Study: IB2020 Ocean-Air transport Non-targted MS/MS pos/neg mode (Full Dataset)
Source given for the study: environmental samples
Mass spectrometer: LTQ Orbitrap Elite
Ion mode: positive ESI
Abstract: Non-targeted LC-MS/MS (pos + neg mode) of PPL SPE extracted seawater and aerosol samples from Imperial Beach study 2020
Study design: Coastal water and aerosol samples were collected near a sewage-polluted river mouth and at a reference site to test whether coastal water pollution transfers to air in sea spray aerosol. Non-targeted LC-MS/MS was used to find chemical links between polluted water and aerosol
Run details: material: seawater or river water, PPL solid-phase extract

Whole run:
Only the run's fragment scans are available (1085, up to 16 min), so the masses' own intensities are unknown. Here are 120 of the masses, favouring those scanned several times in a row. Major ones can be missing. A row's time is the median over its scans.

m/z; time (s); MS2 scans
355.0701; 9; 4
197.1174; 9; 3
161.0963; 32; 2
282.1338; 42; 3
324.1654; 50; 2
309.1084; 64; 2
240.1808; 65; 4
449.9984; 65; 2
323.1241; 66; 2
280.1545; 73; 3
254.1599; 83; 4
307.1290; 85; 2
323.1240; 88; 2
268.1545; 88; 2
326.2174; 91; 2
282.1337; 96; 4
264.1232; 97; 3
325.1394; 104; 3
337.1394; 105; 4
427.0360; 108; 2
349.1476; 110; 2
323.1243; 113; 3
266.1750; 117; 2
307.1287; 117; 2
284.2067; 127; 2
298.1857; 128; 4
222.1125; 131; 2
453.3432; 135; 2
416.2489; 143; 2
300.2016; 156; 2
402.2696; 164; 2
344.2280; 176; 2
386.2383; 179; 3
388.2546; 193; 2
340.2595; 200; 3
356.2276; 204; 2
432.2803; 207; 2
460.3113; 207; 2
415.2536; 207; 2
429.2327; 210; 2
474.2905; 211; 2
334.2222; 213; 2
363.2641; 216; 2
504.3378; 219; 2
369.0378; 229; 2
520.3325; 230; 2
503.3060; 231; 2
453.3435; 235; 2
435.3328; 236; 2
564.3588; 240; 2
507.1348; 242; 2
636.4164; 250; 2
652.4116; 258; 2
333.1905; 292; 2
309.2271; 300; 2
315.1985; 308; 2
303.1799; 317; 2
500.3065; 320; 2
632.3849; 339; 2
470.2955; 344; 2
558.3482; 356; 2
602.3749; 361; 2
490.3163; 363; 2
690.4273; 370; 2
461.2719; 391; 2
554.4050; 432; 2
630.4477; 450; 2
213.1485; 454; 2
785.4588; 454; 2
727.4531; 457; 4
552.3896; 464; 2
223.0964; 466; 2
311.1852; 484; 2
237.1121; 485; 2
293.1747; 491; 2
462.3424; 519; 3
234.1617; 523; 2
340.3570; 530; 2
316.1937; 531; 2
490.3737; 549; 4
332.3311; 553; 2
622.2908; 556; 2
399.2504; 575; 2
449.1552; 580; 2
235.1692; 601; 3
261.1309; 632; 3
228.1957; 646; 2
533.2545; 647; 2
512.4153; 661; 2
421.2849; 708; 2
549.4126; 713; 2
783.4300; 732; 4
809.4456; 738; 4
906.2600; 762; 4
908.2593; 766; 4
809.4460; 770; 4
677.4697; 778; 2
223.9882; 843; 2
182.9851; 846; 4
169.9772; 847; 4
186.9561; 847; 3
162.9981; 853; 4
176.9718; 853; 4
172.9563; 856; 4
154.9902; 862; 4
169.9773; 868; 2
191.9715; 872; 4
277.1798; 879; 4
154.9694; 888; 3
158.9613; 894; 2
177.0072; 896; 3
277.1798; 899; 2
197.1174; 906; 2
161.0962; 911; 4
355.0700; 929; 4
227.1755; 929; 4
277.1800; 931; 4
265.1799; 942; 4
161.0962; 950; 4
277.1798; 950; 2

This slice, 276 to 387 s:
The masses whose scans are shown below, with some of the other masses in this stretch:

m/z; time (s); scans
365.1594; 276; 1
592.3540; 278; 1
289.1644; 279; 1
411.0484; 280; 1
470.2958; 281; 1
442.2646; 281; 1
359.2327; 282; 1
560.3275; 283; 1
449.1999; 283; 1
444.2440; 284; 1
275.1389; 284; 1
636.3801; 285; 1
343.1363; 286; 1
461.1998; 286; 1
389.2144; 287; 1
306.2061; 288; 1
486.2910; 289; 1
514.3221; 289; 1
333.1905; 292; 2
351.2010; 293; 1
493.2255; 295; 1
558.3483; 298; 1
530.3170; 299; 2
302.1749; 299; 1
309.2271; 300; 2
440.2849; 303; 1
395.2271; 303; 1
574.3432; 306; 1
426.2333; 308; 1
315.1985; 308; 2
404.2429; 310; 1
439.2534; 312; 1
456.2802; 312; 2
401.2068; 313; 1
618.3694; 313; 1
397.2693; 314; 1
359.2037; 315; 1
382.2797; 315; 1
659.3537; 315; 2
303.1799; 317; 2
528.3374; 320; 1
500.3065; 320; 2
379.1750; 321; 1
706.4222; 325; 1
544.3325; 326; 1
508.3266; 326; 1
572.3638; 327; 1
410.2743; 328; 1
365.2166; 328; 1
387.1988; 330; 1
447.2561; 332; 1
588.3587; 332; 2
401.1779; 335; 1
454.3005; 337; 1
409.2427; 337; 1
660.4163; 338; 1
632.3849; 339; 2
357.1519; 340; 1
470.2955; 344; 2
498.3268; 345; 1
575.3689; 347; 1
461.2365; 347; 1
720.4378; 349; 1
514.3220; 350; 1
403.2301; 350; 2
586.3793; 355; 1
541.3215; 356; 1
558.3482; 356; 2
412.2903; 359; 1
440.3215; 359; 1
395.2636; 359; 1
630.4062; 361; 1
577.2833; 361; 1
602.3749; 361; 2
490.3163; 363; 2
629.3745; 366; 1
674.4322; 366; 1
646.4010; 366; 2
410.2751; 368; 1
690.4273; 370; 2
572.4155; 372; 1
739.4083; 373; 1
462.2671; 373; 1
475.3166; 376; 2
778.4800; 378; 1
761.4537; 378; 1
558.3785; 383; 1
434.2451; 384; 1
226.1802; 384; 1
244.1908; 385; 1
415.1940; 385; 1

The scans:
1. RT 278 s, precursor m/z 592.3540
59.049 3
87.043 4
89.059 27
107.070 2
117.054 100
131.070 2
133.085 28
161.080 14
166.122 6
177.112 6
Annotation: Likely COC(=O)COCCOCCOCCOCCOCCOCCOCCOCCOCCOCCOCCO (C25H50O14, [M+NH4]+). Estimated probability 0.73. Likely class: Carboxylic acids and derivatives.
Possible structures for C25H50O14 [M+NH4]+ (probability): 0.73 COC(=O)COCCOCCOCCOCCOCCOCCOCCOCCOCCOCCOCCO; 0.27 other
Annotated peaks: 177.112: C8H17O4+; 166.122: C10H16NO+; 161.080: C7H13O4+; 133.085: C6H13O3+; 117.054: C5H9O3+; 89.059: C4H9O2+; 87.043: C4H7O2+

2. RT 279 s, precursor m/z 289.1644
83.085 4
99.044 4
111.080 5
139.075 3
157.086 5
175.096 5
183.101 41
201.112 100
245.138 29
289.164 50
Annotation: Ion C14H25O6+, likely [M+H]+ of C14H24O6; structure open. Estimated probability 0.96.
Possible structures for C14H24O6 [M+H]+ (probability): 0.16 O=C1CCCCCCC(=O)OCCOCCOCCO1 (in silico); 0.84 other
Annotated peaks: 289.164: C14H25O6+ precursor; 245.138: C12H21O5+; 201.112: C10H17O4+; 183.101: C10H15O3+; 175.096: C8H15O4+; 157.086: C8H13O3+; 111.080: C7H11O+; 99.044: C5H7O2+; 83.085: C6H11+

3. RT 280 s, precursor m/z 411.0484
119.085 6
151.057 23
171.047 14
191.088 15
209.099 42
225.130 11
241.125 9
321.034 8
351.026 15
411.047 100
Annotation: Candidate ion formulas, none certain: C16H20BrN4O2S+ 0.75. Top candidate: [M+H]+ of C16H19BrN4O2S. Under C16H20BrN4O2S+: fragment formulas: 351.026 C14H16BrN4S+, 321.034 C13H14BrN4O+, 209.099 C12H17OS+, 191.088 C12H15S+, 171.047 C8H11O2S+, 151.057 C9H11S+, 119.085 C9H11+. Mass differences fit C2H4O2 to 351.026.

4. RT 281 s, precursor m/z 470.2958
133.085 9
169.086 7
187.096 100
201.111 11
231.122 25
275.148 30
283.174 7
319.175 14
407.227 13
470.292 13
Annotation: Best ion formula, uncertain: C21H44NO10+. Another ion of the same compound would help confirm this. Estimated probability 0.58.
Annotated peaks: 470.292: C21H44NO10+ precursor; 407.227: C19H35O9+; 283.174: C12H27O7+; 231.122: C11H19O5+; 201.111: C10H17O4+; 187.096: C9H15O4+; 169.086: C9H13O3+; 133.085: C6H13O3+

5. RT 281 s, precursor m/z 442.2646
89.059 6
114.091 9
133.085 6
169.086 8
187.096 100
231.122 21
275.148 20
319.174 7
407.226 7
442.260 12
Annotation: Ion C19H40NO10+, likely [M+NH4]+ of C19H36O10; structure open. Estimated probability 0.94.
Possible structures for C19H36O10 [M+NH4]+ (probability): 0.16 O=C(O)CCCCCC(=O)OCCOCCOCCOCCOCCOCCO (in silico); 0.84 other
Annotated peaks: 442.260: C19H40NO10+ precursor; 407.226: C19H35O9+; 231.122: C11H19O5+; 187.096: C9H15O4+; 169.086: C9H13O3+; 133.085: C6H13O3+; 89.059: C4H9O2+

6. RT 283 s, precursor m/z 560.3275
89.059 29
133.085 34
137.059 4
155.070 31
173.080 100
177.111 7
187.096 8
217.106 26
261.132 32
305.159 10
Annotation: Tentatively O=C(O)CCCCC(=O)OCCOCCOCCOCCOCCOCCOCCOCCOCCO or a related isomer (C24H46O13, [M+NH4]+). Estimated probability 0.51.
Possible structures for C24H46O13 [M+NH4]+ (probability): 0.41 O=C(O)CCCCC(=O)OCCOCCOCCOCCOCCOCCOCCOCCOCCO; 0.59 other
Annotated peaks: 305.159: C14H25O7+; 261.132: C12H21O6+; 217.106: C10H17O5+; 187.096: C9H15O4+; 177.111: C8H17O4+; 173.080: C8H13O4+; 155.070: C8H11O3+; 137.059: C8H9O2+; 133.085: C6H13O3+; 89.059: C4H9O2+

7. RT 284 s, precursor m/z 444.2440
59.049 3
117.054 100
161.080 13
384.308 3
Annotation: Ion C18H38NO11+, likely [M+NH4]+ of C18H34O11; structure open. Estimated probability 0.98.
Possible structures for C18H34O11 [M+NH4]+ (probability): 0.46 COC(=O)COCCOCCOCCOCCOCCOCCOCC(=O)OC; 0.05 O=C(O)CCOCCOCCOCCOCCOCCOCCOCCC(=O)O; 0.49 other
Annotated peaks: 161.080: C7H13O4+; 117.054: C5H9O3+

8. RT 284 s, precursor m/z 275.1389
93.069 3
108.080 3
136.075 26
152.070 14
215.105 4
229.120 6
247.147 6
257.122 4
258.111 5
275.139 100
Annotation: Best ion formula, uncertain: C15H19N2O3+. Estimated probability 0.63.
Annotated peaks: 275.139: C15H19N2O3+ precursor; 258.111: C15H16NO3+; 215.105: C14H15O2+; 152.070: C8H10NO2+; 136.075: C8H10NO+; 108.080: C7H10N+; 93.069: C7H9+

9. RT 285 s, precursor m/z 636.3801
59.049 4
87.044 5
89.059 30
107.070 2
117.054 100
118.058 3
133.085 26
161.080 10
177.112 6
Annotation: Likely COC(=O)COCCOCCOCCOCCOCCOCCOCCOCCOCCOCCOCCOCCO (C27H54O15, [M+NH4]+). Estimated probability 0.74. Likely class: Carboxylic acids and derivatives.
Possible structures for C27H54O15 [M+NH4]+ (probability): 0.74 COC(=O)COCCOCCOCCOCCOCCOCCOCCOCCOCCOCCOCCOCCO; 0.06 O=C(O)CCOCCOCCOCCOCCOCCOCCOCCOCCOCCOCCOCCOCCO; 0.20 other
Annotated peaks: 177.112: C8H17O4+; 161.080: C7H13O4+; 133.085: C6H13O3+; 117.054: C5H9O3+; 89.059: C4H9O2+; 87.044: C4H7O2+; 59.049: C3H7O+

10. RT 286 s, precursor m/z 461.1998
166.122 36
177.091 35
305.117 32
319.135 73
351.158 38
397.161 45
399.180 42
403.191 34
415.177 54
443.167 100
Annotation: Fragments with one fitting formula: 166.122 C10H16NO+.

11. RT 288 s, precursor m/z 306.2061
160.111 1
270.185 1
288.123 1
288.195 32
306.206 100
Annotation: Ion C18H28NO3+, likely [M+H]+ of C18H27NO3; structure open. Estimated probability 0.89.
Possible structures for C18H27NO3 [M+H]+ (probability): 0.10 Preubetain E, CN1C(CCCCCC(=O)O)CC(O)C1Cc1ccccc1; 0.03 CCCCCC(O)C=CCNC(Cc1ccccc1)C(=O)O; 0.03 CC(CCC(=O)O)C1CCC2C3CCC(=O)NC3=CCC12C; 0.84 other
Annotated peaks: 306.206: C18H28NO3+ precursor; 288.195: C18H26NO2+

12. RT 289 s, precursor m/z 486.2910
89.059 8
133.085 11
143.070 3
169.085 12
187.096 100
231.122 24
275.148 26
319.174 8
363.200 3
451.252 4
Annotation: Ion C21H44NO11+, likely [M+NH4]+ of C21H40O11; structure open. Estimated probability 0.95.
Possible structures for C21H40O11 [M+NH4]+ (probability): 0.16 O=C(O)CCCCCC(=O)OCCOCCOCCOCCOCCOCCOCCO (in silico); 0.84 other
Annotated peaks: 231.122: C11H19O5+; 187.096: C9H15O4+; 169.085: C9H13O3+; 133.085: C6H13O3+; 89.059: C4H9O2+

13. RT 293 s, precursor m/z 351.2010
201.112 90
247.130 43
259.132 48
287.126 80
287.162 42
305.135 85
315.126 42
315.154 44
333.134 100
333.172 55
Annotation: Ion formula C16H31O8+; adduct and structure open. This scan alone may not settle the call.

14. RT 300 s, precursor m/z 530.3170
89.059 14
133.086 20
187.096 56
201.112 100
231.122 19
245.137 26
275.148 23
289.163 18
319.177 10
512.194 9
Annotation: Ion C23H48NO12+, likely [M+NH4]+ of C23H44O12; structure open. Estimated probability 0.89.
Annotated peaks: 289.163: C14H25O6+; 275.148: C13H23O6+; 245.137: C12H21O5+; 231.122: C11H19O5+; 201.112: C10H17O4+; 187.096: C9H15O4+; 133.086: C6H13O3+; 89.059: C4H9O2+

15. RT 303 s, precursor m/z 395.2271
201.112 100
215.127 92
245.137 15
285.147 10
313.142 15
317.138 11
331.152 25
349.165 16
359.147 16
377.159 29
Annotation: Best ion formula, uncertain: C18H35O9+. Another ion of the same compound would help confirm this. Estimated probability 0.67.
Annotated peaks: 245.137: C12H21O5+; 215.127: C11H19O4+; 201.112: C10H17O4+

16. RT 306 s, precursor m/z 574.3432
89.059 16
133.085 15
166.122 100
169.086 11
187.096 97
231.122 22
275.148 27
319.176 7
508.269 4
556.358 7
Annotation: Ion formula C25H52NO13+; adduct and structure open. Estimated probability 0.98.
Annotated peaks: 275.148: C13H23O6+; 231.122: C11H19O5+; 187.096: C9H15O4+; 169.086: C9H13O3+; 166.122: C10H16NO+; 133.085: C6H13O3+; 89.059: C4H9O2+

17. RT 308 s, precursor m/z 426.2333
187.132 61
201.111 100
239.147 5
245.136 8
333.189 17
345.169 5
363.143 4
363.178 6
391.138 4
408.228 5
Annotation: Candidate ion formulas, none certain: C18H36NO10+ 0.33.

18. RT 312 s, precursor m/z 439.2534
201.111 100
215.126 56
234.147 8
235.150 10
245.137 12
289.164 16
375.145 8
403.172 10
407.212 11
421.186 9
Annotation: Ion formula C20H39O10+; adduct and structure open. Another ion of the same compound would help confirm this. Estimated probability 0.95.
Annotated peaks: 289.164: C14H25O6+; 245.137: C12H21O5+; 215.126: C11H19O4+; 201.111: C10H17O4+

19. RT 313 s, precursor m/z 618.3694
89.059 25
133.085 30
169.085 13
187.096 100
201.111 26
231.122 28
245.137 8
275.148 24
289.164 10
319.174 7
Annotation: Ion C27H56NO14+, likely [M+NH4]+ of C27H52O14; structure open. Estimated probability 0.93.
Annotated peaks: 319.174: C15H27O7+; 289.164: C14H25O6+; 275.148: C13H23O6+; 245.137: C12H21O5+; 231.122: C11H19O5+; 201.111: C10H17O4+; 187.096: C9H15O4+; 169.085: C9H13O3+; 133.085: C6H13O3+; 89.059: C4H9O2+

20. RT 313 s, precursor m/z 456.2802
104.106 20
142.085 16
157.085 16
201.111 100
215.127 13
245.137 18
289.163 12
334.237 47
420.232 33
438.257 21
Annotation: Fragments with one fitting formula: 157.085 C8H13O3+, 142.085 C7H12NO2+, 104.106 C5H14NO+. Commonly read as 104.106 (choline), though other structures fit.

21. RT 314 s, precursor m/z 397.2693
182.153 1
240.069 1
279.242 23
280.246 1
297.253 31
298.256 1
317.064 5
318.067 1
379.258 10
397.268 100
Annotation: Best ion formula, uncertain: C21H37N2O5+. Estimated probability 0.57.
Annotated peaks: 397.268: C21H37N2O5+ precursor; 379.258: C21H35N2O4+; 297.253: C17H33N2O2+; 279.242: C17H31N2O+

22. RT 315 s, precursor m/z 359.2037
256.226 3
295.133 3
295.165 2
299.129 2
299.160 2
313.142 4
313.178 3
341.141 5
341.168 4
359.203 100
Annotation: No annotation.

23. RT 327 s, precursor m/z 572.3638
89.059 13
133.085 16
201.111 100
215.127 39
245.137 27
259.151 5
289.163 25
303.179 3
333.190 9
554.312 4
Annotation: Ion C26H54NO12+, likely [M+NH4]+ of C26H50O12; structure open. Estimated probability 0.90.
Annotated peaks: 289.163: C14H25O6+; 245.137: C12H21O5+; 215.127: C11H19O4+; 201.111: C10H17O4+; 133.085: C6H13O3+; 89.059: C4H9O2+

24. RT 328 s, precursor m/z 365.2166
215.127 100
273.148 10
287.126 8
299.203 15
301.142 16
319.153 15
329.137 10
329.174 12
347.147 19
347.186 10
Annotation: Ion C17H33O8+, likely [M+H]+ of C17H32O8; structure open. Estimated probability 0.94.
Possible structures for C17H32O8 [M+H]+ (probability): 0.15 bis[2-(2-hydroxyethoxy)ethyl] nonanedioate, O=C(CCCCCCCC(=O)OCCOCCO)OCCOCCO; 0.07 O=C(O)CCCCCCCC(=O)OCCOCCOCCOCCO (in silico); 0.78 other
Annotated peaks: 215.127: C11H19O4+

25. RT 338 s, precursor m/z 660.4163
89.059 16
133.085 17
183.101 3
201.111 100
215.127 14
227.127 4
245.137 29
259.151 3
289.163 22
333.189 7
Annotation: Ion C30H62NO14+, likely [M+NH4]+ of C30H58O14; structure open. Estimated probability 0.96.
Annotated peaks: 333.189: C16H29O7+; 289.163: C14H25O6+; 245.137: C12H21O5+; 227.127: C12H19O4+; 215.127: C11H19O4+; 201.111: C10H17O4+; 133.085: C6H13O3+; 89.059: C4H9O2+

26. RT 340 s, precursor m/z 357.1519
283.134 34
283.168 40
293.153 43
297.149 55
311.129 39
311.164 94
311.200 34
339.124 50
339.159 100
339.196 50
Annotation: Likely calcium adduct ion: CaC15H29N2O3S+. Estimated probability 0.53.

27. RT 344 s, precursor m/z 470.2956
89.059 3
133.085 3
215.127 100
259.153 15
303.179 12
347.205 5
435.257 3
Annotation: Ion C21H44NO10+, likely [M+NH4]+ of C21H40O10; structure open. Estimated probability 0.98.
Possible structures for C21H40O10 [M+NH4]+ (probability): 0.21 O=C(O)CCCCCCCC(=O)OCCOCCOCCOCCOCCOCCO (in silico); 0.79 other
Annotated peaks: 215.127: C11H19O4+

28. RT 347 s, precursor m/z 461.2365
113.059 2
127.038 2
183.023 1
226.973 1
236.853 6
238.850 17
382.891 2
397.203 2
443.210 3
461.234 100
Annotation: Fragments with one fitting formula: 127.038 C6H7O3+, 113.059 C6H9O2+.

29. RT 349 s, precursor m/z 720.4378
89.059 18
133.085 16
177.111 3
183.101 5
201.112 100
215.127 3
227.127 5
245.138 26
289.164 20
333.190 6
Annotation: Ion C32H66NO16+, likely [M+NH4]+ of C32H62O16; structure open. Estimated probability 0.91.
Possible structures for C32H62O16 [M+NH4]+ (probability): 0.08 O=C(CCCCCCC(=O)OCCOCCOCCOCCOCCOCCO)OCCOCCOCCOCCOCCOCCO (in silico); 0.08 O=C(O)CCCCCCC(=O)OCCOCCOCCOCCOCCOCCOCCOCCOCCOCCOCCOCCO (in silico); 0.84 other
Annotated peaks: 333.190: C16H29O7+; 289.164: C14H25O6+; 245.138: C12H21O5+; 227.127: C12H19O4+; 201.112: C10H17O4+; 183.101: C10H15O3+; 133.085: C6H13O3+; 89.059: C4H9O2+

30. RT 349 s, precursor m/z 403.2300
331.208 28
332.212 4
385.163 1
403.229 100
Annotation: Ion formula C18H36NaO8+; adduct and structure open. Estimated probability 0.95.
Annotated peaks: 403.229: C18H36NaO8+ precursor; 331.208: C15H32NaO6+

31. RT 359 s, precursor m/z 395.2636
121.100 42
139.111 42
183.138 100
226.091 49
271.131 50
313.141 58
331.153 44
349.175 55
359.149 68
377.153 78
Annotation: Best ion formula, uncertain: C19H39O8+.

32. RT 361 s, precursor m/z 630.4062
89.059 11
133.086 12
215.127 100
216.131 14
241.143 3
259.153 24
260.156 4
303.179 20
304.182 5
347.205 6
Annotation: Ion C29H60NO13+, likely [M+NH4]+ of C29H56O13; structure open. Estimated probability 0.95.
Annotated peaks: 303.179: C15H27O6+; 259.153: C13H23O5+; 215.127: C11H19O4+; 133.086: C6H13O3+; 89.059: C4H9O2+

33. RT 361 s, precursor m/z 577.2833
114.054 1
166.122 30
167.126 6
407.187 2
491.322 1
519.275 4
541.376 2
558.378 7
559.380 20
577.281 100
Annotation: Ion formula C25H46NaO13+; adduct and structure open. Another ion of the same compound would help confirm this.

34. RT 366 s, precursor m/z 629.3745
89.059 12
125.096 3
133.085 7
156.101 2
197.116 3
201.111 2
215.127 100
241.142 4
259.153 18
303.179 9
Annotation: Ion formula C29H57O14+; adduct and structure open. Estimated probability 0.95.
Annotated peaks: 303.179: C15H27O6+; 259.153: C13H23O5+; 241.142: C13H21O4+; 215.127: C11H19O4+; 133.085: C6H13O3+; 89.059: C4H9O2+

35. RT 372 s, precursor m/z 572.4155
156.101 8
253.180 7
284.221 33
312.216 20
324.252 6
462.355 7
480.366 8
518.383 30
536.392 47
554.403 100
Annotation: Ion C31H58NO8+, likely [M+H]+ of C31H57NO8; structure open. Estimated probability 0.77.
Annotated peaks: 554.403: C31H56NO7+; 536.392: C31H54NO6+; 518.383: C31H52NO5+; 480.366: C28H50NO5+; 462.355: C28H48NO4+; 324.252: C19H34NO3+; 312.216: C17H30NO4+; 284.221: C16H30NO3+; 253.180: C15H25O3+; 156.101: C8H14NO2+

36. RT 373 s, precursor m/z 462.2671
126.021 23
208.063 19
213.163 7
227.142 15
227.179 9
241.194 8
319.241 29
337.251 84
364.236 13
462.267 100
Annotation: Best ion formula, uncertain: C26H40NO4S+. Estimated probability 0.64.
Annotated peaks: 462.267: C26H40NO4S+ precursor; 337.251: C24H33O+; 319.241: C24H31+; 241.194: C18H25+; 227.179: C17H23+; 227.142: C16H19O+; 213.163: C16H21+; 208.063: C7H14NO4S+; 126.021: C2H8NO3S+

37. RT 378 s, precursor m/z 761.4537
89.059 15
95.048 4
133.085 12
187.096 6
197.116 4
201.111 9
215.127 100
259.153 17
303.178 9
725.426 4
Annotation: Ion C35H69O17+, likely [M+H]+ of C35H68O17; structure open. Estimated probability 0.88.
Possible structures for C35H68O17 [M+H]+ (probability): 0.19 O=C(O)CCCCCCCC(=O)OCCOCCOCCOCCOCCOCCOCCOCCOCCOCCOCCOCCOCCO (in silico); 0.81 other
Annotated peaks: 259.153: C13H23O5+; 215.127: C11H19O4+; 201.111: C10H17O4+; 187.096: C9H15O4+; 133.085: C6H13O3+; 89.059: C4H9O2+

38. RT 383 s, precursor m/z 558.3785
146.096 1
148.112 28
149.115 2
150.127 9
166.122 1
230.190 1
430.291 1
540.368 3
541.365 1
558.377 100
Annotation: Best ion formula, uncertain: C33H52NO6+. Another ion of the same compound would help confirm this. Estimated probability 0.63.
Annotated peaks: 558.377: C33H52NO6+ precursor; 540.368: C33H50NO5+; 150.127: C10H16N+; 148.112: C10H14N+

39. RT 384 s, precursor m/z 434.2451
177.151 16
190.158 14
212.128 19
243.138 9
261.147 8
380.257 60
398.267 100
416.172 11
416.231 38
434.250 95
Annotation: Mass differences fit HCl to 398.267.

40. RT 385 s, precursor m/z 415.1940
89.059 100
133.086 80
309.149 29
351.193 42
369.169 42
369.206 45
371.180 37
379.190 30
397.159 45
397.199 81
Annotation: Fragments with one fitting formula: 133.086 C6H13O3+, 89.059 C4H9O2+. Commonly read as 133.086 (polyethylene glycol unit), 89.059 (polyethylene glycol unit), though other structures fit.

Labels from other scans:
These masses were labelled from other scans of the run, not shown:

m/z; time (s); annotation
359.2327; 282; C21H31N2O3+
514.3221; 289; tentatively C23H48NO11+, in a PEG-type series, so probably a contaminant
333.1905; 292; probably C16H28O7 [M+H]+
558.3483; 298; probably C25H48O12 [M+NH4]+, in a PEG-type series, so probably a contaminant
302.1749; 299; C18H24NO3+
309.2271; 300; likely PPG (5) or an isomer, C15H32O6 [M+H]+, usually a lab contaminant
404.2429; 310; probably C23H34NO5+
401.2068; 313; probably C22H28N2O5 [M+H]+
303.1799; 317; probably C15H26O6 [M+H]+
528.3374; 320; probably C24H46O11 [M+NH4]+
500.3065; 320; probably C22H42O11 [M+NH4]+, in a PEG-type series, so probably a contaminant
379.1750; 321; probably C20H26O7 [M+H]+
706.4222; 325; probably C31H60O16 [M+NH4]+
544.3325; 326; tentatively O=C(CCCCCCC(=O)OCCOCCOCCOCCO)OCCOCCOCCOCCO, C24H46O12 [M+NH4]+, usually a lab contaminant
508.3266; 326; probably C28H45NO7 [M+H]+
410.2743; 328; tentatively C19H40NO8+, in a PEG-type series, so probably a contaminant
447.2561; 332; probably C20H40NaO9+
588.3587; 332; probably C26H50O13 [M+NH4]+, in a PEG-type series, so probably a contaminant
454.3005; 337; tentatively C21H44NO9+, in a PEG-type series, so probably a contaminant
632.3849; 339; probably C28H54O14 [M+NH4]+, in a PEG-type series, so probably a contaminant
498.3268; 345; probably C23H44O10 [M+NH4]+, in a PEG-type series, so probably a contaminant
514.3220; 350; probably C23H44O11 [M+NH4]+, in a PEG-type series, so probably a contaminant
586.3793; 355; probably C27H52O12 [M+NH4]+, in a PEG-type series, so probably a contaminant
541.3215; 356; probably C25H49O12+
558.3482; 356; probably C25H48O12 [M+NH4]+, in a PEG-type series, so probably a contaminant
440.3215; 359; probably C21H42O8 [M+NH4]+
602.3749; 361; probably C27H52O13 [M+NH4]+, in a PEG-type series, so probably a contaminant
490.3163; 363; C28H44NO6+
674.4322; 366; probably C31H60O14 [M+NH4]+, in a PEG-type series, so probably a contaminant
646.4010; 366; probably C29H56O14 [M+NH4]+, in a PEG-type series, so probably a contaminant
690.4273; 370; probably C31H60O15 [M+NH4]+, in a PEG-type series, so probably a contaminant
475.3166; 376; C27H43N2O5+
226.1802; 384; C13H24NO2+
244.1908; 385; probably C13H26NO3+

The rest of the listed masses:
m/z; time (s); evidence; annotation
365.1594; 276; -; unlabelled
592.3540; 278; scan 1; likely COC(=O)COCCOCCOCCOCCOCCOCCOCCOCCOCCOCCOCCO, C25H50O14 [M+NH4]+, usually a lab contaminant
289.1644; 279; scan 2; probably C14H24O6 [M+H]+
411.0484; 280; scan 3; unlabelled
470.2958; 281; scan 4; tentatively C21H44NO10+, in a PEG-type series, so probably a contaminant
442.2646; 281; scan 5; probably C19H36O10 [M+NH4]+, in a PEG-type series, so probably a contaminant
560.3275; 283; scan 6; tentatively O=C(O)CCCCC(=O)OCCOCCOCCOCCOCCOCCOCCOCCOCCO or an isomer, C24H46O13 [M+NH4]+, usually a lab contaminant
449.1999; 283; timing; probably [M+Na]+ of the molecule that gives 444.2440 (C18H34O11)
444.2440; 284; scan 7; probably C18H34O11 [M+NH4]+
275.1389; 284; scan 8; tentatively C15H19N2O3+
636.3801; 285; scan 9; likely COC(=O)COCCOCCOCCOCCOCCOCCOCCOCCOCCOCCOCCOCCO, C27H54O15 [M+NH4]+, usually a lab contaminant
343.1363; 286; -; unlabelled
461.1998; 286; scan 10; unlabelled
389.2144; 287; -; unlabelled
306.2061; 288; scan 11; probably C18H27NO3 [M+H]+
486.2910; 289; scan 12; probably C21H40O11 [M+NH4]+, in a PEG-type series, so probably a contaminant
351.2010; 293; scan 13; probably C16H31O8+
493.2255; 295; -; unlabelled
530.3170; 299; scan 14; probably C23H44O12 [M+NH4]+, in a PEG-type series, so probably a contaminant
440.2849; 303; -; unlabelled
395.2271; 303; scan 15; tentatively C18H35O9+
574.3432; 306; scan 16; C25H52NO13+, in a PEG-type series, so probably a contaminant
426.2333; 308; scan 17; unlabelled
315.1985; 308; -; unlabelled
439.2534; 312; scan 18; probably C20H39O10+
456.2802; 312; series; likely an ethoxylated polymer, one of a series 44.026 Da apart in neutral mass
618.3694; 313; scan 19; probably C27H52O14 [M+NH4]+, in a PEG-type series, so probably a contaminant
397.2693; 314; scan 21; tentatively C21H37N2O5+
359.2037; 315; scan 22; unlabelled
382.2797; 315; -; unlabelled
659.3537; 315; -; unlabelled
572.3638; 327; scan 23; probably C26H50O12 [M+NH4]+
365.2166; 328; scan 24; probably C17H32O8 [M+H]+
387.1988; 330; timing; probably [M+Na]+ of the molecule that gives 365.2166 (C17H32O8)
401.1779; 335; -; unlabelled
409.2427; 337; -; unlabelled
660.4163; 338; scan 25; probably C30H58O14 [M+NH4]+
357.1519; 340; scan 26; probably a calcium adduct ion
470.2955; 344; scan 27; probably C21H40O10 [M+NH4]+, in a PEG-type series, so probably a contaminant
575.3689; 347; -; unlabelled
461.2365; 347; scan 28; unlabelled
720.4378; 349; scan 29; probably C32H62O16 [M+NH4]+
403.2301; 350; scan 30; C18H36NaO8+
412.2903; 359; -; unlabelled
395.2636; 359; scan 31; tentatively C19H39O8+
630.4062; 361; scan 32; probably C29H56O13 [M+NH4]+, in a PEG-type series, so probably a contaminant
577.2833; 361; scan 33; probably C25H46NaO13+
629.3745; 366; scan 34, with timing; probably [M+H]+ of the molecule that gives 646.4010 (C29H56O14), in a PEG-type series, so probably a contaminant
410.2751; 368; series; likely an ethoxylated polymer, one of a series 44.026 Da apart in neutral mass
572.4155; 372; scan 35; probably C31H57NO8 [M+H]+
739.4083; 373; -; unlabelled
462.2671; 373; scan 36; tentatively C26H40NO4S+
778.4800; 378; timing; probably [M+NH4]+ of the molecule that gives 761.4537 (C35H68O17)
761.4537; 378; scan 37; probably C35H68O17 [M+H]+
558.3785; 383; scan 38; tentatively C33H52NO6+
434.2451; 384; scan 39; unlabelled
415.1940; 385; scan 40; unlabelled

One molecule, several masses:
- At 284 s, 2 masses probably come from one molecule, C18H34O11: 444.2440 [M+NH4]+ and 449.1999 [M+Na]+.
- At 328 s, 2 masses probably come from one molecule, C17H32O8: 365.2166 [M+H]+ and 387.1988 [M+Na]+.
- At 366 s, 2 masses probably come from one molecule, C29H56O14, in a PEG-type series, so probably a contaminant: 646.4010 [M+NH4]+ and 629.3745 [M+H]+.
- At 378 s, 2 masses probably come from one molecule, C35H68O17: 761.4537 [M+H]+ and 778.4800 [M+NH4]+.